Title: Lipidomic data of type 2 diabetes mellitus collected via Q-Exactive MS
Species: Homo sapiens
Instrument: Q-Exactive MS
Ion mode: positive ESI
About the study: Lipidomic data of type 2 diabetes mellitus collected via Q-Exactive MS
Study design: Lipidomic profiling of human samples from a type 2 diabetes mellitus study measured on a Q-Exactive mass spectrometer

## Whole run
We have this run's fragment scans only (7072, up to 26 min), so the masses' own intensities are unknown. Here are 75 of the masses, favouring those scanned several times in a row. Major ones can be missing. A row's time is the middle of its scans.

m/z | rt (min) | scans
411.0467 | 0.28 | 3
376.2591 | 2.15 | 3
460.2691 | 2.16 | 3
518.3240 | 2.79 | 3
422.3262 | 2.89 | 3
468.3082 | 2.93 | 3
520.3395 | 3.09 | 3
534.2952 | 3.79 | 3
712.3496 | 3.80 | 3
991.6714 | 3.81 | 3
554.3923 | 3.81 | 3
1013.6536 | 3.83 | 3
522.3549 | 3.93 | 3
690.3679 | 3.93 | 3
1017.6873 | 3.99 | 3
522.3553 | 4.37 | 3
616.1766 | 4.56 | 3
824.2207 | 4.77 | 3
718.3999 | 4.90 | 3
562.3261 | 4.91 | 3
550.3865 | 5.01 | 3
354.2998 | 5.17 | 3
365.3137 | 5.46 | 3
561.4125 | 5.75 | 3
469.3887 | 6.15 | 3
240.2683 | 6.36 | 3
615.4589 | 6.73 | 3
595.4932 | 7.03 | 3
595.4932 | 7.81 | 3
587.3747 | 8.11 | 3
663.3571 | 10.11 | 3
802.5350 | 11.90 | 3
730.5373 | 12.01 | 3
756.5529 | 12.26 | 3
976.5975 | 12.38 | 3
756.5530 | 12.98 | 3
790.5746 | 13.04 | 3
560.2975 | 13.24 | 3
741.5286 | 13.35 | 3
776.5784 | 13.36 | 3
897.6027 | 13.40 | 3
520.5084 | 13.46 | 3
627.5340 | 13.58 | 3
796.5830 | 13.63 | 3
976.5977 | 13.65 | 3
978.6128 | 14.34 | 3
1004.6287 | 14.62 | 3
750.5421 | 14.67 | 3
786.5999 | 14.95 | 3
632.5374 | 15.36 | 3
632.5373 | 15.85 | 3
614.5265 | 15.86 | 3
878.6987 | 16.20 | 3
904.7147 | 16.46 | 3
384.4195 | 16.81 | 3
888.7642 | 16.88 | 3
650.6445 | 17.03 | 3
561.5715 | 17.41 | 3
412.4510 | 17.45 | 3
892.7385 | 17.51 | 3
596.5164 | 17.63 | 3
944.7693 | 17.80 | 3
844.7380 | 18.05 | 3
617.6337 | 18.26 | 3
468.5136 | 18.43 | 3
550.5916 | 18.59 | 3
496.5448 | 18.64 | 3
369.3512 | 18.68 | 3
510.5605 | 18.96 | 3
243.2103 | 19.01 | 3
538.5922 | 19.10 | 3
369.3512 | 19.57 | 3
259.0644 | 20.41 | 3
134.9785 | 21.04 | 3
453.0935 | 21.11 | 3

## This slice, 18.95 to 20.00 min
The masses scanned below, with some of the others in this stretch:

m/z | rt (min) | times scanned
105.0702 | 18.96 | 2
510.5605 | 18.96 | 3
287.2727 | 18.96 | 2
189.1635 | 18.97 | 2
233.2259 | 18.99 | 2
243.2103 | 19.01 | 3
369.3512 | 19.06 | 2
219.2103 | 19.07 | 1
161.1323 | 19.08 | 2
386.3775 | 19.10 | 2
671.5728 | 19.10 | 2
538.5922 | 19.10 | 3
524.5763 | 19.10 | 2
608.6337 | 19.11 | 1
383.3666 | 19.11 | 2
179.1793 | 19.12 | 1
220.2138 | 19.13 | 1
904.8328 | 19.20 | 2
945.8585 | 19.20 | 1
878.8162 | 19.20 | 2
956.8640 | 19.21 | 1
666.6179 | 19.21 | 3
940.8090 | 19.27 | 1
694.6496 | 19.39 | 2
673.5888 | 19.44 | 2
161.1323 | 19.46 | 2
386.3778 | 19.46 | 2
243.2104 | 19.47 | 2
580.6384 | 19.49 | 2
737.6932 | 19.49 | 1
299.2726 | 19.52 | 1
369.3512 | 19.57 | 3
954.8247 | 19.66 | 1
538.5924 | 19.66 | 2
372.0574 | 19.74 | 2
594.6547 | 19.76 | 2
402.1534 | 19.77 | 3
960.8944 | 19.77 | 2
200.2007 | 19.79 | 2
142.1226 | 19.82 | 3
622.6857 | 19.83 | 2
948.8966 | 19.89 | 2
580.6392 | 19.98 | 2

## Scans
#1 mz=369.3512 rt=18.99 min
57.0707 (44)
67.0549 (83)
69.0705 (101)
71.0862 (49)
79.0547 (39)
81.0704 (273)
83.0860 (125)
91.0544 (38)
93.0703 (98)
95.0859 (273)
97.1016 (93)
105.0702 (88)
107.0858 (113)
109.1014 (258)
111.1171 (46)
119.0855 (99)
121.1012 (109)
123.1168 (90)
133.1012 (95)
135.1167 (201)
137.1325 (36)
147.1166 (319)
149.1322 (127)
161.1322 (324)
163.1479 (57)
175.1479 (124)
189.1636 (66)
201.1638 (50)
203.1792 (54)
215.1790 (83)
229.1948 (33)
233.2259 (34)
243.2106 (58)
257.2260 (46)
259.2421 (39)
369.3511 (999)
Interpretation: Composition C27H45+; not identified further. Likely class: Steroids and steroid derivatives. Possibly formed in the source.
Assigned peaks: 369.3511 = C27H45+ precursor; 259.2421 = C19H31+; 243.2106 = C18H27+; 229.1948 = C17H25+; 215.1790 = C16H23+; 203.1792 = C15H23+; 201.1638 = C15H21+; 189.1636 = C14H21+; 175.1479 = C13H19+; 163.1479 = C12H19+; 161.1322 = C12H17+; 149.1322 = C11H17+; 147.1166 = C11H15+; 137.1325 = C10H17+; 135.1167 = C10H15+; 133.1012 = C10H13+; 123.1168 = C9H15+; 121.1012 = C9H13+; 119.0855 = C9H11+; 111.1171 = C8H15+; 109.1014 = C8H13+; 107.0858 = C8H11+; 105.0702 = C8H9+; 97.1016 = C7H13+; 95.0859 = C7H11+; 93.0703 = C7H9+; 91.0544 = C7H7+; 83.0860 = C6H11+; 81.0704 = C6H9+; 79.0547 = C6H7+; 71.0862 = C5H11+; 69.0705 = C5H9+; 67.0549 = C5H7+; 57.0707 = C4H9+

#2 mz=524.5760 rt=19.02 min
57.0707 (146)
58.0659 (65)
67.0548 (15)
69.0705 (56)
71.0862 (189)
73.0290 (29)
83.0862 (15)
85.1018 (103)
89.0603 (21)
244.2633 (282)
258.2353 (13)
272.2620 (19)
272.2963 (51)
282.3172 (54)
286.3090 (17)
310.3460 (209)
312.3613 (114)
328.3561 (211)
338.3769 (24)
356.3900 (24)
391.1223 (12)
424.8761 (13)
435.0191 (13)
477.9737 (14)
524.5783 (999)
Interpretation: Composition C35H74NO+; not identified further.
Assigned peaks: 524.5783 = C35H74NO+ precursor; 356.3900 = C23H50NO+; 282.3172 = C19H40N+; 272.2963 = C17H38NO+; 244.2633 = C15H34NO+; 85.1018 = C6H13+; 83.0862 = C6H11+; 71.0862 = C5H11+; 69.0705 = C5H9+; 67.0548 = C5H7+; 58.0659 = C3H8N+; 57.0707 = C4H9+

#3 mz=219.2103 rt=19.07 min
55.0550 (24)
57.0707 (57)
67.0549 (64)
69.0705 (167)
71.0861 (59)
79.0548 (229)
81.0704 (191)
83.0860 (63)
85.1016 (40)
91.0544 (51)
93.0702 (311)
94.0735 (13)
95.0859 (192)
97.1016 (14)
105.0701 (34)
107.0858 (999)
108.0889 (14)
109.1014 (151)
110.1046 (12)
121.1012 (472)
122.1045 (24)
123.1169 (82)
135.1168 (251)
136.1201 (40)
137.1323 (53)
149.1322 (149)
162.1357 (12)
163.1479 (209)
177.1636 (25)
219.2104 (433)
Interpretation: Composition C16H27+; not identified further.
Assigned peaks: 219.2104 = C16H27+ precursor; 163.1479 = C12H19+ (loss of C4H8); 149.1322 = C11H17+ (loss of C5H10); 137.1323 = C10H17+ (loss of C6H10); 135.1168 = C10H15+ (loss of C6H12); 123.1169 = C9H15+ (loss of C7H12); 121.1012 = C9H13+ (loss of C7H14); 109.1014 = C8H13+; 107.0858 = C8H11+; 95.0859 = C7H11+; 93.0702 = C7H9+; 91.0544 = C7H7+; 83.0860 = C6H11+; 81.0704 = C6H9+; 79.0548 = C6H7+; 71.0861 = C5H11+; 69.0705 = C5H9+; 67.0549 = C5H7+; 57.0707 = C4H9+
Chance of each structure for C16H28O [M+H-H2O]+: 1-(2-ethylcyclopropyl)undeca-2,4-dien-6-ol, CCCCCC(O)C=CC=CCC1CC1CC 0.08; CCC=CCC=CC=CC(O)CCCCCC (in silico) 0.04; not listed 0.88

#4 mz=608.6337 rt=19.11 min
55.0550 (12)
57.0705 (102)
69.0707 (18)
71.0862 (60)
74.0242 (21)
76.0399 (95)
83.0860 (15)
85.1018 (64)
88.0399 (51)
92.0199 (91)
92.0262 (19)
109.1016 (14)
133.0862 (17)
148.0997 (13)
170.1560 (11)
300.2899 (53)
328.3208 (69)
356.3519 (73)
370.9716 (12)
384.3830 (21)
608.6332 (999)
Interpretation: Composition C40H82NO2+; not identified further.
Assigned peaks: 608.6332 = C40H82NO2+ precursor; 328.3208 = C20H42NO2+; 300.2899 = C18H38NO2+; 109.1016 = C8H13+; 88.0399 = C3H6NO2+; 85.1018 = C6H13+; 83.0860 = C6H11+; 76.0399 = C2H6NO2+; 74.0242 = C2H4NO2+; 71.0862 = C5H11+; 69.0707 = C5H9+; 57.0705 = C4H9+; 55.0550 = C4H7+

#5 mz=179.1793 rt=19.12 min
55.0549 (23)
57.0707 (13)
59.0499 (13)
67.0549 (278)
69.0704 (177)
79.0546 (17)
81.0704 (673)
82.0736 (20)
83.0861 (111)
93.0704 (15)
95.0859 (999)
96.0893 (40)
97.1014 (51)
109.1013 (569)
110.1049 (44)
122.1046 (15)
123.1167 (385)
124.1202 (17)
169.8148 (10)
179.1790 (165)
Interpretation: Composition C13H23+; not identified further.
Assigned peaks: 179.1790 = C13H23+ precursor; 123.1167 = C9H15+ (loss of C4H8); 109.1013 = C8H13+ (loss of C5H10); 97.1014 = C7H13+ (loss of C6H10); 95.0859 = C7H11+ (loss of C6H12); 83.0861 = C6H11+ (loss of C7H12); 81.0704 = C6H9+ (loss of C7H14); 69.0704 = C5H9+; 67.0549 = C5H7+

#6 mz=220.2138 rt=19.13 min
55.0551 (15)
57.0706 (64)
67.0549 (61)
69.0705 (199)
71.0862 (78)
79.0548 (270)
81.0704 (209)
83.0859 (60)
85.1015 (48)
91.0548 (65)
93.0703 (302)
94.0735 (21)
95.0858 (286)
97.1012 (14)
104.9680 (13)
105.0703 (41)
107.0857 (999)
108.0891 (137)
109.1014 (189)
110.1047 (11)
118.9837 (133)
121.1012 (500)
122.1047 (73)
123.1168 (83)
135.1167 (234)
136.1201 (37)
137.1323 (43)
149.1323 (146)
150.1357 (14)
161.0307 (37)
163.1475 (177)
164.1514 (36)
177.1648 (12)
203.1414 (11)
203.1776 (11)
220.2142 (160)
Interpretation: Composition C16H27+; not identified further. The selected precursor is its M+1 isotope peak.

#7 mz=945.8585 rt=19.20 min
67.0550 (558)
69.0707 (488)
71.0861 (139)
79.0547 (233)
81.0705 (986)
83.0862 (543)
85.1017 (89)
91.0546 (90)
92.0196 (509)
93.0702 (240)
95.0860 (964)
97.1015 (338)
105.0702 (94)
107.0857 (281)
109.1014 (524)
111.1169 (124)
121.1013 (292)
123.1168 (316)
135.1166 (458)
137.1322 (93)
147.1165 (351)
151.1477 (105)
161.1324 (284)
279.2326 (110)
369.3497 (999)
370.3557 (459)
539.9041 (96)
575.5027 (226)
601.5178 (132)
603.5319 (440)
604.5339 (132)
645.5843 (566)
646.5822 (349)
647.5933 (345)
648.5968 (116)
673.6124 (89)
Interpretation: Composition C59H113N2O6+; not identified further. Another ion of the same compound would help confirm this.
Assigned peaks: 647.5933 = C37H79N2O6+; 645.5843 = C42H77O4+; 603.5319 = C34H71N2O6+; 601.5178 = C34H69N2O6+; 575.5027 = C32H67N2O6+; 369.3497 = C22H45N2O2+; 279.2326 = C18H31O2+; 161.1324 = C12H17+; 151.1477 = C11H19+; 147.1165 = C11H15+; 137.1322 = C10H17+; 135.1166 = C10H15+; 123.1168 = C9H15+; 121.1013 = C9H13+; 111.1169 = C8H15+; 109.1014 = C8H13+; 107.0857 = C8H11+; 105.0702 = C8H9+; 97.1015 = C7H13+; 95.0860 = C7H11+; 93.0702 = C7H9+; 91.0546 = C7H7+; 85.1017 = C6H13+; 83.0862 = C6H11+; 81.0705 = C6H9+; 79.0547 = C6H7+; 71.0861 = C5H11+; 69.0707 = C5H9+; 67.0550 = C5H7+

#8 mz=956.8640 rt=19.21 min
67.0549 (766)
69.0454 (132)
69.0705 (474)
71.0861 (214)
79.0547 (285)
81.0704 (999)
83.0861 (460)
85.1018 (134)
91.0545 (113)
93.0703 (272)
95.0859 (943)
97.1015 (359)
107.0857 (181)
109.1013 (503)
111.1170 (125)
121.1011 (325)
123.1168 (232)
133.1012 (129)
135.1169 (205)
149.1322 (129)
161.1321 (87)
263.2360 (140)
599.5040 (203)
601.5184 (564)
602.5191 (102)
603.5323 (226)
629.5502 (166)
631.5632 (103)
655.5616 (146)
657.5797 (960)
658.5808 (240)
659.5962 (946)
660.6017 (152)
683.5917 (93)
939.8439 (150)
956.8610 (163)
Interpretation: Composition C61H114NO6+; not identified further. Likely class: Glycerolipids.
Assigned peaks: 956.8610 = C61H114NO6+ precursor; 629.5502 = C41H73O4+; 601.5184 = C39H69O4+; 599.5040 = C39H67O4+; 161.1321 = C12H17+; 149.1322 = C11H17+; 135.1169 = C10H15+; 133.1012 = C10H13+; 123.1168 = C9H15+; 121.1011 = C9H13+; 111.1170 = C8H15+; 109.1013 = C8H13+; 107.0857 = C8H11+; 97.1015 = C7H13+; 95.0859 = C7H11+; 93.0703 = C7H9+; 91.0545 = C7H7+; 85.1018 = C6H13+; 83.0861 = C6H11+; 81.0704 = C6H9+; 79.0547 = C6H7+; 71.0861 = C5H11+; 69.0705 = C5H9+; 67.0549 = C5H7+

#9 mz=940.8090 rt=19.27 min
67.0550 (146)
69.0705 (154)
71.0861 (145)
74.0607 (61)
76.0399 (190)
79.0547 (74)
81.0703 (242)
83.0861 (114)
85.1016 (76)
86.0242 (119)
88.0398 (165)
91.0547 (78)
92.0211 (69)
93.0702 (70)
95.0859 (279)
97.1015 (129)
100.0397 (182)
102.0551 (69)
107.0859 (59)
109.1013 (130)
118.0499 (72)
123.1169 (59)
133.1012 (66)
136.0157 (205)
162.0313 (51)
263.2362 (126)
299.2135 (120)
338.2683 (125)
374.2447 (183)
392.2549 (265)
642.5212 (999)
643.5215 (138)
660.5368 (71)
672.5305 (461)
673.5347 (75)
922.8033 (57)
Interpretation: Fragments with one fitting formula: 133.1012 C10H13+, 123.1169 C9H15+, 118.0499 C4H8NO3+, 109.1013 C8H13+, 107.0859 C8H11+, 102.0551 C4H8NO2+, 100.0397 C4H6NO2+, 97.1015 C7H13+, 95.0859 C7H11+, 93.0702 C7H9+, 91.0547 C7H7+, 88.0398 C3H6NO2+, 86.0242 C3H4NO2+, 85.1016 C6H13+, 83.0861 C6H11+, 81.0703 C6H9+, 79.0547 C6H7+, 76.0399 C2H6NO2+, 74.0607 C3H8NO+, 71.0861 C5H11+, 69.0705 C5H9+.

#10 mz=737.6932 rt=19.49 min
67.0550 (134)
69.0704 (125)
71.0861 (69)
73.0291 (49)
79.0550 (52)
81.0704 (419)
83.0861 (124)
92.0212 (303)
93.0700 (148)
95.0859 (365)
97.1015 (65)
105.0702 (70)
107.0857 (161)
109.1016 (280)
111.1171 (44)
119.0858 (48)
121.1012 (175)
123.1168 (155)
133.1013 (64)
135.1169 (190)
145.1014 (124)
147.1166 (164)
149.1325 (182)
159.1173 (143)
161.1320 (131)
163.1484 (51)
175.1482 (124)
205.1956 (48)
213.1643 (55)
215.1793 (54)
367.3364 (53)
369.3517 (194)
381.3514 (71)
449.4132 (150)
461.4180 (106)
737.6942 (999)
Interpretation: Fragments with one fitting formula: 163.1484 C12H19+, 159.1173 C12H15+, 149.1325 C11H17+, 145.1014 C11H13+, 135.1169 C10H15+, 133.1013 C10H13+, 123.1168 C9H15+, 121.1012 C9H13+, 119.0858 C9H11+, 111.1171 C8H15+, 109.1016 C8H13+, 107.0857 C8H11+, 105.0702 C8H9+, 97.1015 C7H13+, 95.0859 C7H11+, 93.0700 C7H9+, 83.0861 C6H11+, 81.0704 C6H9+, 79.0550 C6H7+, 73.0291 C3H5O2+, 71.0861 C5H11+, 69.0704 C5H9+, 67.0550 C5H7+.

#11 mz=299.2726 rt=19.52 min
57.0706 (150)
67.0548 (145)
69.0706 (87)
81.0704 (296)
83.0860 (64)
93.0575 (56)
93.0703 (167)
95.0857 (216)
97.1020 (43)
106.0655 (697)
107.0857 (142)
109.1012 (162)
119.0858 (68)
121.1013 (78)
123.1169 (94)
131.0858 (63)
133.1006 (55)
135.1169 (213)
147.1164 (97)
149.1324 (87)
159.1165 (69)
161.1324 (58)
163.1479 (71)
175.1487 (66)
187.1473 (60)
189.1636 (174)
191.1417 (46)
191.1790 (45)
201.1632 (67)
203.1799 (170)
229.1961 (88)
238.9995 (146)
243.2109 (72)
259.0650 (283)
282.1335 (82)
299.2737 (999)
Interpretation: Composition C22H35+; not identified further.
Assigned peaks: 299.2737 = C22H35+ precursor; 243.2109 = C18H27+ (loss of C4H8); 229.1961 = C17H25+ (loss of C5H10); 203.1799 = C15H23+ (loss of C7H12); 191.1790 = C14H23+; 189.1636 = C14H21+; 175.1487 = C13H19+; 163.1479 = C12H19+; 161.1324 = C12H17+; 159.1165 = C12H15+; 149.1324 = C11H17+; 147.1164 = C11H15+; 135.1169 = C10H15+; 133.1006 = C10H13+; 131.0858 = C10H11+; 123.1169 = C9H15+; 121.1013 = C9H13+; 119.0858 = C9H11+; 109.1012 = C8H13+; 107.0857 = C8H11+; 97.1020 = C7H13+; 95.0857 = C7H11+; 93.0703 = C7H9+; 83.0860 = C6H11+; 81.0704 = C6H9+; 69.0706 = C5H9+; 67.0548 = C5H7+; 57.0706 = C4H9+

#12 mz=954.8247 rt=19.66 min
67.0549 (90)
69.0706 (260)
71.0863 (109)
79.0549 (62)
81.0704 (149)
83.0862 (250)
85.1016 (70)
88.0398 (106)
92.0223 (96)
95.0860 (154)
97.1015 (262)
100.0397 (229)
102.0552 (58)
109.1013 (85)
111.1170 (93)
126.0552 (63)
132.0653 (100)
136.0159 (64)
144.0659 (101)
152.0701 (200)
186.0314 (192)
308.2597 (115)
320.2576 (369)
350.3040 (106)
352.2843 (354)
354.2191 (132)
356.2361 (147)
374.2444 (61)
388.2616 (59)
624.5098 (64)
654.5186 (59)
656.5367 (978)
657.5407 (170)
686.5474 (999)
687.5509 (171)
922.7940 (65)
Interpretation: Fragments with one fitting formula: 144.0659 C6H10NO3+, 132.0653 C5H10NO3+, 126.0552 C6H8NO2+, 111.1170 C8H15+, 109.1013 C8H13+, 102.0552 C4H8NO2+, 100.0397 C4H6NO2+, 97.1015 C7H13+, 95.0860 C7H11+, 88.0398 C3H6NO2+, 85.1016 C6H13+, 83.0862 C6H11+, 81.0704 C6H9+, 79.0549 C6H7+, 69.0706 C5H9+, 67.0549 C5H7+.

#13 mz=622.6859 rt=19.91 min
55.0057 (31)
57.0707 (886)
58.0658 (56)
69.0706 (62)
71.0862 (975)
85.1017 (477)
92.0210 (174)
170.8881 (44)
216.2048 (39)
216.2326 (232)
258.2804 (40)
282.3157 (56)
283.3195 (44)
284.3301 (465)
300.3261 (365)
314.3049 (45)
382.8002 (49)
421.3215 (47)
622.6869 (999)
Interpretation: Ion formula probably C42H88NO+.
Assigned peaks: 622.6869 = C42H88NO+ precursor; 300.3261 = C19H42NO+; 282.3157 = C19H40N+; 258.2804 = C16H36NO+; 216.2326 = C13H30NO+; 85.1017 = C6H13+; 71.0862 = C5H11+; 69.0706 = C5H9+; 58.0658 = C3H8N+; 57.0707 = C4H9+

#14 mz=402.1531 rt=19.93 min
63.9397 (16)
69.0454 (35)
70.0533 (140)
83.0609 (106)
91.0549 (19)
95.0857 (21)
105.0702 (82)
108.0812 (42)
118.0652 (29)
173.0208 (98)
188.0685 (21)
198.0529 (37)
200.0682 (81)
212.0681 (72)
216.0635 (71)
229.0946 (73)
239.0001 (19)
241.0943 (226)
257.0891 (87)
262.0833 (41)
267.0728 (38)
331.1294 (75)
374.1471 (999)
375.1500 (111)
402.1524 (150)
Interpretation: Fragments with one fitting formula: 105.0702 C8H9+, 83.0609 C4H7N2+.

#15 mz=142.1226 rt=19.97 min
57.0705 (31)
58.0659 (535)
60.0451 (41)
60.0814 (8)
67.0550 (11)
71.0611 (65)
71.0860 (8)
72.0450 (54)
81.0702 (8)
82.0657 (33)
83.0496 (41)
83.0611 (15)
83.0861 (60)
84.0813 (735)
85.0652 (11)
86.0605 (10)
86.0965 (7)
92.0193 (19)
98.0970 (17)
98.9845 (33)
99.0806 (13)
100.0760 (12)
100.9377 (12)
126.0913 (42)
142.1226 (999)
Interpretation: Likely formula C8H15NO ([M+H]+, ion C8H16NO+).
Assigned peaks: 142.1226 = C8H16NO+ precursor; 126.0913 = C7H12NO+ (loss of CH4); 84.0813 = C5H10N+ (loss of C3H6O); 83.0861 = C6H11+ (loss of C2H5NO); 83.0496 = C5H7O+ (loss of C3H9N); 82.0657 = C5H8N+ (loss of C3H8O); 72.0450 = C3H6NO+ (loss of C5H10); 60.0451 = C2H6NO+ (loss of C6H10); 58.0659 = C3H8N+ (loss of C5H8O); 57.0705 = C4H9+ (loss of C4H7NO)

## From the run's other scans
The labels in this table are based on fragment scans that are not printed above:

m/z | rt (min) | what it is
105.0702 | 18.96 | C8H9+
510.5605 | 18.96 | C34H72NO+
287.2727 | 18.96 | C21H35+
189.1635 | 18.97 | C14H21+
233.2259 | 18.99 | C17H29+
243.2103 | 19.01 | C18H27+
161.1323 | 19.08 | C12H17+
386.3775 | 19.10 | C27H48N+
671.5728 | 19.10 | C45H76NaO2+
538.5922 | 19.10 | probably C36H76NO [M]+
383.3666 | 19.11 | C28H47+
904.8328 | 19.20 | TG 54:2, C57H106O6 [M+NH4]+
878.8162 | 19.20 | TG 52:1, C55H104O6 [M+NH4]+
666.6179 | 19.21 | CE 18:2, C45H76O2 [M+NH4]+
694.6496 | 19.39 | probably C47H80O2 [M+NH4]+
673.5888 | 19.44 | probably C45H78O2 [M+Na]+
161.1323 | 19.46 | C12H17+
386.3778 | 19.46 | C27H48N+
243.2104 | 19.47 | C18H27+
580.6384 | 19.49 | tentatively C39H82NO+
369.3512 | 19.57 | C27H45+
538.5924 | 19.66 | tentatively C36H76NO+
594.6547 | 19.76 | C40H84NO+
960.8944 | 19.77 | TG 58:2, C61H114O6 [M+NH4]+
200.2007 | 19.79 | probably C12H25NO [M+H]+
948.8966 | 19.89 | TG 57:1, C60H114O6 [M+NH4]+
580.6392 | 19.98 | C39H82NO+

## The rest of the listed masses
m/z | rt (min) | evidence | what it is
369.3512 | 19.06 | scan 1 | C27H45+
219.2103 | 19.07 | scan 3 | C16H27+
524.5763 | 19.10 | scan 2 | C35H74NO+
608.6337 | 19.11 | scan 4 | C40H82NO2+
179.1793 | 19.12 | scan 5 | C13H23+
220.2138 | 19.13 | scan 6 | perhaps an isotope peak of C16H27+
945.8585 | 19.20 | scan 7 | probably C59H113N2O6+
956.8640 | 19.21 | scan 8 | C61H114NO6+
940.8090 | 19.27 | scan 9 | unknown
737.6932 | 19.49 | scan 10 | unknown
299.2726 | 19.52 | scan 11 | C22H35+
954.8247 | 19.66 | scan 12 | unknown
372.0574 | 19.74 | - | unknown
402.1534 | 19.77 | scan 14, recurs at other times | unknown (perhaps background, or a peak's tail)
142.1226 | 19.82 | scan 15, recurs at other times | probably C8H15NO [M+H]+ (perhaps background, or a peak's tail)
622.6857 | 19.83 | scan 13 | tentatively C42H88NO+